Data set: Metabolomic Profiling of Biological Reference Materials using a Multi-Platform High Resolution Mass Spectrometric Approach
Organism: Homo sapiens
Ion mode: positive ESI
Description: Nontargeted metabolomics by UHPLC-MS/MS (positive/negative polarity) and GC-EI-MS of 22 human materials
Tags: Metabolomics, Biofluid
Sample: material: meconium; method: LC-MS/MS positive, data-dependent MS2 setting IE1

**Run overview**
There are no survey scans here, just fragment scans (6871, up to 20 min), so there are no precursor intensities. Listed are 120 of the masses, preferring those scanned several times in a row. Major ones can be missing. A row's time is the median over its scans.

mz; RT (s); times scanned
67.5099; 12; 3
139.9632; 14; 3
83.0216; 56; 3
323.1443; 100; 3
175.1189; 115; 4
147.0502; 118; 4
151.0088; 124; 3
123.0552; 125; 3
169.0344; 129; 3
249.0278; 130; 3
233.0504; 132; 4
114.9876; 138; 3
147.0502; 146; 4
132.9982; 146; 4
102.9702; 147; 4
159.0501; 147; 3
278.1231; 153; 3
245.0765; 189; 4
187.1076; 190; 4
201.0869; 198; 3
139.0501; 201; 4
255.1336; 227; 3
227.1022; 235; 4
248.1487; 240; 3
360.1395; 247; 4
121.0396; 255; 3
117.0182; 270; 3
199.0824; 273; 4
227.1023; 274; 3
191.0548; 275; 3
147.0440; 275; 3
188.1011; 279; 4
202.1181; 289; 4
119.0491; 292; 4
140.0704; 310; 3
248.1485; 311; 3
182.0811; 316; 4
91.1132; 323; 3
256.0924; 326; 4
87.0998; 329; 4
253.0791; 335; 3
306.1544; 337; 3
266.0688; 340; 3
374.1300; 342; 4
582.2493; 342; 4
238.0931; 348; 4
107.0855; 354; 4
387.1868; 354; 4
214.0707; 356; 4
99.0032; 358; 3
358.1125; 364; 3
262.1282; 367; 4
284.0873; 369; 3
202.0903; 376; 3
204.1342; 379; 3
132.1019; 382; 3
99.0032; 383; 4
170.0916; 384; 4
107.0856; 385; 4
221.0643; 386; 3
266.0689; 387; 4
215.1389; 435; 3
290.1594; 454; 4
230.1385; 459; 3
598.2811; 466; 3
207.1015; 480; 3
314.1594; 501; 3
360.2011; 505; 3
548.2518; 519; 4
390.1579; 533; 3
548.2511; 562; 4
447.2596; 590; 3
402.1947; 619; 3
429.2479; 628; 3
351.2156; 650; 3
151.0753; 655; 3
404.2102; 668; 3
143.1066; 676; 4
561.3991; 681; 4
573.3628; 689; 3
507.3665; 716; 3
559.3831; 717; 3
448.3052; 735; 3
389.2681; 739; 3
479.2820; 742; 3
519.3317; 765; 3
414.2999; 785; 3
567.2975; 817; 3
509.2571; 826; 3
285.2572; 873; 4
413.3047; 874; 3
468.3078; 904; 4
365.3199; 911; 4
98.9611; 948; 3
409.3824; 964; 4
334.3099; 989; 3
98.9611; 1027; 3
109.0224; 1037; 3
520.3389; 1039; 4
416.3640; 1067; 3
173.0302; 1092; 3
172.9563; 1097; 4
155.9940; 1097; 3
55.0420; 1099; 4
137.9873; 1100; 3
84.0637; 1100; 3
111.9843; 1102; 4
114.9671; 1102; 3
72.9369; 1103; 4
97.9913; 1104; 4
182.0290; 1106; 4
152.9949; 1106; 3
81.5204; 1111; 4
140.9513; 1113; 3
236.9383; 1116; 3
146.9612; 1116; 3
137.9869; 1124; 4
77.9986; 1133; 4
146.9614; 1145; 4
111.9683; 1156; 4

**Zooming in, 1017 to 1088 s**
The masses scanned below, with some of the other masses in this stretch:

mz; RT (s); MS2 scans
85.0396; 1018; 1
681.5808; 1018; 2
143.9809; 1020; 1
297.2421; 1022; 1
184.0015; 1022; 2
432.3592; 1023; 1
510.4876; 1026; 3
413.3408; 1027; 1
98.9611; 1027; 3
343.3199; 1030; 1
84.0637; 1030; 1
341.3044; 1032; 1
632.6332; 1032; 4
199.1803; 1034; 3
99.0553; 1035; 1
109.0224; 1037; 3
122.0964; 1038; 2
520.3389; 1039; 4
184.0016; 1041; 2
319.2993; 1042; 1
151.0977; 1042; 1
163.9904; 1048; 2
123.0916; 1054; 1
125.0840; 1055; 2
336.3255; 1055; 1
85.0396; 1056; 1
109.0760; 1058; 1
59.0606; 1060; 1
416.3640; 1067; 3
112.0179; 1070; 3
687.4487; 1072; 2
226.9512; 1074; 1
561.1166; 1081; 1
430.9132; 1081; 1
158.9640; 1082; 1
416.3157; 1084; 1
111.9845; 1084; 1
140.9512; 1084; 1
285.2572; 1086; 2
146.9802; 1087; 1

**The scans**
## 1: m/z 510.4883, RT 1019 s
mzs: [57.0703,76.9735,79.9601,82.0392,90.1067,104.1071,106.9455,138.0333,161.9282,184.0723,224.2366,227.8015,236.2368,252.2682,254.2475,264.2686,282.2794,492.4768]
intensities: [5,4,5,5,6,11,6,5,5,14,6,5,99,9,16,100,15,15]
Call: Fragments are those of a ceramide. Mass fits Cer 32:1;O2, C32H63NO3, as [M+H]+.
Assigned peaks: 57.0703 C4H9+; 224.2366 C15H30N+; 236.2368 C16H30N+; 252.2682 C17H34N+; 254.2475 C16H32NO+; 264.2686 C18H34N+; 282.2794 C18H36NO+; 492.4768 C32H62NO2+ (H2O lost)

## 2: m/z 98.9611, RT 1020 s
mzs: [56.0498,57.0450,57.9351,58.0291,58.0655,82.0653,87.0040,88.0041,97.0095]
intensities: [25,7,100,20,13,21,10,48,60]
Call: No annotation.

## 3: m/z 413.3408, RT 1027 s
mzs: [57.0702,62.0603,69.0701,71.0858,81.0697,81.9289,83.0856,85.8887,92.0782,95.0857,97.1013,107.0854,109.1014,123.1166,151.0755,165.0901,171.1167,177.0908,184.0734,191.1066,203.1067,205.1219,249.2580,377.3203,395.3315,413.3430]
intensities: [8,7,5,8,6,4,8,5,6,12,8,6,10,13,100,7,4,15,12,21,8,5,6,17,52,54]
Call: The ion is C28H45O2+. (p = 0.91).
Assigned peaks: 57.0702 C4H9+; 69.0701 C5H9+; 71.0858 C5H11+; 81.0697 C6H9+; 83.0856 C6H11+; 95.0857 C7H11+; 97.1013 C7H13+; 107.0854 C8H11+; 109.1014 C8H13+; 123.1166 C9H15+; 151.0755 C9H11O2+; 165.0901 C10H13O2+; 171.1167 C13H15+; 177.0908 C11H13O2+; 191.1066 C12H15O2+; 203.1067 C13H15O2+; 205.1219 C13H17O2+; 249.2580 C18H33+ (C10H12O2 lost); 377.3203 C28H41+ (2 H2O lost); 395.3315 C28H43O+ (H2O lost); 413.3430 precursor

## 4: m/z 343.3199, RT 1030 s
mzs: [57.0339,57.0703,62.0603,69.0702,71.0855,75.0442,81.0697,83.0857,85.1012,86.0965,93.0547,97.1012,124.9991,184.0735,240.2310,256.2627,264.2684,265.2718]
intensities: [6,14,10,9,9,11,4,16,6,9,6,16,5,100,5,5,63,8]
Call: Small ions: 97.1012 C7H13+, 93.0547 C3H9O3+, 86.0965 C5H12N+, 85.1012 C6H13+, 83.0857 C6H11+, 75.0442 C3H7O2+, 71.0855 C5H11+, 69.0702 C5H9+, 62.0603 C2H8NO+, 57.0703 C4H9+, 57.0339 C3H5O+.

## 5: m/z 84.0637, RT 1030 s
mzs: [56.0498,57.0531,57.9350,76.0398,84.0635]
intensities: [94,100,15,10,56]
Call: The ion is C4H7N2+. The selected precursor is its M+1 isotope peak.

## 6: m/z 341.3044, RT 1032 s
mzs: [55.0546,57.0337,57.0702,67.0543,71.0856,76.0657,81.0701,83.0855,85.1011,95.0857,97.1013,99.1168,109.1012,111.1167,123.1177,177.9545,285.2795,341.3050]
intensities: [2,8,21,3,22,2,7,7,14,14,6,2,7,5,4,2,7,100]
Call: The ion is C21H41O3+. (p = 1.00). Class: Glycerolipids.
Assigned peaks: 55.0546 C4H7+; 57.0337 C3H5O+; 57.0702 C4H9+; 67.0543 C5H7+; 71.0856 C5H11+; 81.0701 C6H9+; 83.0855 C6H11+; 85.1011 C6H13+; 95.0857 C7H11+; 97.1013 C7H13+; 99.1168 C7H15+; 109.1012 C8H13+; 111.1167 C8H15+; 123.1177 C9H15+; 285.2795 C18H37O2+ (C3H4O lost); 341.3050 precursor

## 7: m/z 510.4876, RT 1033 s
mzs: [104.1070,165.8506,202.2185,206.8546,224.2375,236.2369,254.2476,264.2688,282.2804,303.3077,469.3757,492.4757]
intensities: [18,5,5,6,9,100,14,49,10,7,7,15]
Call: Cer 32:1;O2, C32H63NO3, [M+H]+; ceramide by its class-specific fragments. Sum composition; the individual chains are not resolved.
Assigned peaks: 224.2375 C15H30N+; 236.2369 C16H30N+; 254.2476 C16H32NO+; 264.2688 C18H34N+; 492.4757 C32H62NO2+ (H2O lost)

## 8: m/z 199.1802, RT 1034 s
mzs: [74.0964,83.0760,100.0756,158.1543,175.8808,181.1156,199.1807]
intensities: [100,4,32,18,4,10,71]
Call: Ion C11H23N2O+, likely [M+H]+ of C11H22N2O; structure open. (p = 0.82).
Possible structures for C11H22N2O [M+H]+ (probability): 3-cyclohexyl-1,1-diethylurea, CCN(CC)C(=O)NC1CCCCC1 19%; other 81%
Assigned peaks: 74.0964 C4H12N+ (C7H11NO lost); 100.0756 C5H10NO+ (C6H13N lost); 158.1543 C9H20NO+ (C2H3N lost); 199.1807 precursor

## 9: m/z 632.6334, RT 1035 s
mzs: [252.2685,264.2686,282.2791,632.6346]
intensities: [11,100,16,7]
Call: Level 3: Cer 18:1;O2/24:0 | C42H83NO3 | [M+H-H2O]+. Double-bond positions are not determined.
Assigned peaks: 252.2685 C17H34N+; 264.2686 C18H34N+; 282.2791 C18H36NO+; 632.6346 precursor

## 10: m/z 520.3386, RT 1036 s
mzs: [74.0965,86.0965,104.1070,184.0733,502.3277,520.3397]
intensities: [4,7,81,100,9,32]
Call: lysophosphatidylcholine; LPC 18:2; C26H50NO7P; [M+H]+. Double-bond position and branching are not determined.
Assigned peaks: 74.0965 C4H12N+; 86.0965 C5H12N+; 104.1070 C5H14NO+; 184.0733 C5H15NO4P+; 502.3277 C26H49NO6P+ (H2O lost); 520.3397 precursor

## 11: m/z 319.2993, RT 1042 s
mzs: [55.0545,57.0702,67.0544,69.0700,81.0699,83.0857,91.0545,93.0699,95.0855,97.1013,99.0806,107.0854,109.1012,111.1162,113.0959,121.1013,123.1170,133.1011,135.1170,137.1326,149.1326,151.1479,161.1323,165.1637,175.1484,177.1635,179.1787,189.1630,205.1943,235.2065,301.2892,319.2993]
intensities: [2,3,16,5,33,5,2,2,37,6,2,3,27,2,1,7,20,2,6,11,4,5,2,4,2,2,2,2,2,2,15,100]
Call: Ion C22H39O+, likely [M+H-H2O]+ of C22H40O2; structure open. (p = 0.84).
Assigned peaks: 55.0545 C4H7+; 57.0702 C4H9+; 67.0544 C5H7+; 69.0700 C5H9+; 81.0699 C6H9+; 83.0857 C6H11+; 91.0545 C7H7+; 93.0699 C7H9+; 95.0855 C7H11+; 97.1013 C7H13+; 99.0806 C6H11O+; 107.0854 C8H11+; 109.1012 C8H13+; 111.1162 C8H15+; 113.0959 C7H13O+; 121.1013 C9H13+ (C13H26O lost); 123.1170 C9H15+ (C13H24O lost); 133.1011 C10H13+ (C12H26O lost); 135.1170 C10H15+ (C12H24O lost); 137.1326 C10H17+ (C12H22O lost); 149.1326 C11H17+ (C11H22O lost); 151.1479 C11H19+ (C11H20O lost); 161.1323 C12H17+ (C10H22O lost); 165.1637 C12H21+ (C10H18O lost); 175.1484 C13H19+ (C9H20O lost); 177.1635 C13H21+ (C9H18O lost); 179.1787 C13H23+ (C9H16O lost); 189.1630 C14H21+ (C8H18O lost); 205.1943 C15H25+ (C7H14O lost); 235.2065 C16H27O+ (C6H12 lost); 301.2892 C22H37+ (H2O lost); 319.2993 precursor

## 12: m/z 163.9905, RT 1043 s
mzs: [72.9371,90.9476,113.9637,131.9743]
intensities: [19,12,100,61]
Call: Likely inorganic or metal-containing ion. (p = 0.80)

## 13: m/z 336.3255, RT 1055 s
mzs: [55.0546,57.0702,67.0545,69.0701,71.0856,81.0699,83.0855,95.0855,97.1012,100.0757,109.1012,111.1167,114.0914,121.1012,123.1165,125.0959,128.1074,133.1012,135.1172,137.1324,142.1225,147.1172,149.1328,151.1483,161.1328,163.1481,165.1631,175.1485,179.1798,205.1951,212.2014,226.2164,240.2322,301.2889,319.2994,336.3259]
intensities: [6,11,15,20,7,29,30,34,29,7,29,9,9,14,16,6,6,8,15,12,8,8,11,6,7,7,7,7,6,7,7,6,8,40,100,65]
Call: The ion is C22H42NO+. (p = 1.00).
Assigned peaks: 55.0546 C4H7+; 57.0702 C4H9+; 67.0545 C5H7+; 69.0701 C5H9+; 71.0856 C5H11+; 81.0699 C6H9+; 83.0855 C6H11+; 95.0855 C7H11+; 97.1012 C7H13+; 100.0757 C5H10NO+; 109.1012 C8H13+; 111.1167 C8H15+; 114.0914 C6H12NO+; 121.1012 C9H13+; 123.1165 C9H15+; 125.0959 C8H13O+; 128.1074 C7H14NO+; 133.1012 C10H13+; 135.1172 C10H15+; 137.1324 C10H17+ (C12H25NO lost); 142.1225 C8H16NO+ (C14H26 lost); 147.1172 C11H15+; 149.1328 C11H17+ (C11H25NO lost); 151.1483 C11H19+ (C11H23NO lost); 161.1328 C12H17+; 163.1481 C12H19+ (C10H23NO lost); 165.1631 C12H21+ (C10H21NO lost); 175.1485 C13H19+; 179.1798 C13H23+ (C9H19NO lost); 205.1951 C15H25+ (C7H17NO lost); 212.2014 C13H26NO+ (C9H16 lost); 226.2164 C14H28NO+ (C8H14 lost); 240.2322 C15H30NO+ (C7H12 lost); 301.2889 C22H37+ (H2O + NH3 lost); 319.2994 C22H39O+ (NH3 lost); 336.3259 precursor

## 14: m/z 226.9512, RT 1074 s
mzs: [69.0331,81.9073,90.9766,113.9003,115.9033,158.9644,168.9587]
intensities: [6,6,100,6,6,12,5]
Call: Likely salt cluster ion. (p = 0.65)

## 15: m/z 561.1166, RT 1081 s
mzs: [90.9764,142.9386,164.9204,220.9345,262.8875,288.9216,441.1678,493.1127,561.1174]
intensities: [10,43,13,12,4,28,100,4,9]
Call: Likely inorganic or metal-containing ion. (p = 0.65)

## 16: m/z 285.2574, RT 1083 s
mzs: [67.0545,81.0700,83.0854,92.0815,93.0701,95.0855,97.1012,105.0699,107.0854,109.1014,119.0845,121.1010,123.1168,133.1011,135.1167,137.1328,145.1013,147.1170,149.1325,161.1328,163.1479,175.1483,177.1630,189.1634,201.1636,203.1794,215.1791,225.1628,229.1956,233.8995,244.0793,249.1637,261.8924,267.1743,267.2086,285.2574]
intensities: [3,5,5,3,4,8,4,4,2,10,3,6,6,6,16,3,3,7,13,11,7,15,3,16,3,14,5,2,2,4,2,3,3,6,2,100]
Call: The ion is C21H33+. (p = 1.00). Class: Steroids and steroid derivatives.
Possible structures (probability): pregnanediol, CC(O)C1CCC2C3CCC4CC(O)CCC4(C)C3CCC12C as [M+H-2H2O]+ 23%; 5alpha-pregnene-3beta-ol, C=CC1CCC2C3CCC4CC(O)CCC4(C)C3CCC12C as [M+H-H2O]+ 4%; other 73%
Assigned peaks: 67.0545 C5H7+; 81.0700 C6H9+; 83.0854 C6H11+; 93.0701 C7H9+ (C14H24 lost); 95.0855 C7H11+ (C14H22 lost); 97.1012 C7H13+ (C14H20 lost); 105.0699 C8H9+ (C13H24 lost); 107.0854 C8H11+ (C13H22 lost); 109.1014 C8H13+ (C13H20 lost); 119.0845 C9H11+ (C12H22 lost); 121.1010 C9H13+ (C12H20 lost); 123.1168 C9H15+ (C12H18 lost); 133.1011 C10H13+ (C11H20 lost); 135.1167 C10H15+ (C11H18 lost); 137.1328 C10H17+ (C11H16 lost); 145.1013 C11H13+ (C10H20 lost); 147.1170 C11H15+ (C10H18 lost); 149.1325 C11H17+ (C10H16 lost); 161.1328 C12H17+ (C9H16 lost); 163.1479 C12H19+ (C9H14 lost); 175.1483 C13H19+ (C8H14 lost); 177.1630 C13H21+ (C8H12 lost); 189.1634 C14H21+ (C7H12 lost); 201.1636 C15H21+ (C6H12 lost); 203.1794 C15H23+ (C6H10 lost); 215.1791 C16H23+ (C5H10 lost); 229.1956 C17H25+ (C4H8 lost); 285.2574 precursor

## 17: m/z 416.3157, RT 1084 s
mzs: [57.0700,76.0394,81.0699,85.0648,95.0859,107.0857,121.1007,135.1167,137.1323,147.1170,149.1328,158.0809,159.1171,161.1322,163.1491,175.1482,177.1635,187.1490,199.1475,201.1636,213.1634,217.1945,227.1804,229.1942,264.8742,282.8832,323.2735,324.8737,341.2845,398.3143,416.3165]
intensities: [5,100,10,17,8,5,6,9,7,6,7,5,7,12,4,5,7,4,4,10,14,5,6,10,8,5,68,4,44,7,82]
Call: The ion is C26H42NO3+. (p = 1.00). Class: Steroids and steroid derivatives.
Assigned peaks: 57.0700 C4H9+; 76.0394 C2H6NO2+; 81.0699 C6H9+; 85.0648 C5H9O+; 95.0859 C7H11+; 107.0857 C8H11+; 121.1007 C9H13+; 135.1167 C10H15+; 137.1323 C10H17+; 147.1170 C11H15+; 149.1328 C11H17+; 158.0809 C7H12NO3+; 159.1171 C12H15+; 161.1322 C12H17+; 163.1491 C12H19+; 175.1482 C13H19+; 177.1635 C13H21+; 187.1490 C14H19+; 199.1475 C15H19+; 201.1636 C15H21+; 213.1634 C16H21+; 217.1945 C16H25+ (C10H17NO3 lost); 227.1804 C17H23+ (C9H19NO3 lost); 229.1942 C17H25+ (C9H17NO3 lost); 323.2735 C24H35+ (C2H7NO3 lost); 341.2845 C24H37O+ (C2H5NO2 lost); 416.3165 precursor

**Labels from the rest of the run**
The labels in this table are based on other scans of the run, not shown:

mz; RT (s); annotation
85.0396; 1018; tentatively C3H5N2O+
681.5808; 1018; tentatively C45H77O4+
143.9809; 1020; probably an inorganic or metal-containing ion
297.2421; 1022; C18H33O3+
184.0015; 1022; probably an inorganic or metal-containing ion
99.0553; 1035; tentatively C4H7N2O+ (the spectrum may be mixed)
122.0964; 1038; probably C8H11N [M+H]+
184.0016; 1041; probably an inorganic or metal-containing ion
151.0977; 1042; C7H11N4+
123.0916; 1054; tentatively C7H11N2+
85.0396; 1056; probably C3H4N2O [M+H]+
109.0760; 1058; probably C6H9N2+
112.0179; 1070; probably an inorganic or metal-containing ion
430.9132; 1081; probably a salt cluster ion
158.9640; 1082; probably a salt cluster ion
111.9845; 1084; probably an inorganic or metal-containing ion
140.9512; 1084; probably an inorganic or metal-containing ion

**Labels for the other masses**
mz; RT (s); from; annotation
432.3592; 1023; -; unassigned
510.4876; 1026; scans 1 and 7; Cer 32:1;O2, C32H63NO3 [M+H]+
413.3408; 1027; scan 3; C28H45O2+
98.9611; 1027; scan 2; unassigned
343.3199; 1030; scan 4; unassigned
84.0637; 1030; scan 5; perhaps an isotope peak of C4H7N2+
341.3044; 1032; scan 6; C21H41O3+
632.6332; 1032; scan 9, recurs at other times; Cer 18:1;O2/24:0, C42H83NO3 [M+H-H2O]+ (perhaps background, or a peak's tail)
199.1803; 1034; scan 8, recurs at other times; probably C11H22N2O [M+H]+ (perhaps background, or a peak's tail)
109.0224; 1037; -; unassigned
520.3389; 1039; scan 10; LPC 18:2, C26H50NO7P [M+H]+
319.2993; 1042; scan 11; probably C22H40O2 [M+H-H2O]+
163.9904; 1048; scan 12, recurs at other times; probably an inorganic or metal-containing ion (perhaps background, or a peak's tail)
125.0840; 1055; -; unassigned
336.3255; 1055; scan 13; C22H42NO+
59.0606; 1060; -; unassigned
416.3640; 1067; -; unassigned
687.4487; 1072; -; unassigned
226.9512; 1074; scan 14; probably a salt cluster ion
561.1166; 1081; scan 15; probably an inorganic or metal-containing ion
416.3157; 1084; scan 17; C26H42NO3+
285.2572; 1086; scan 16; C21H33+
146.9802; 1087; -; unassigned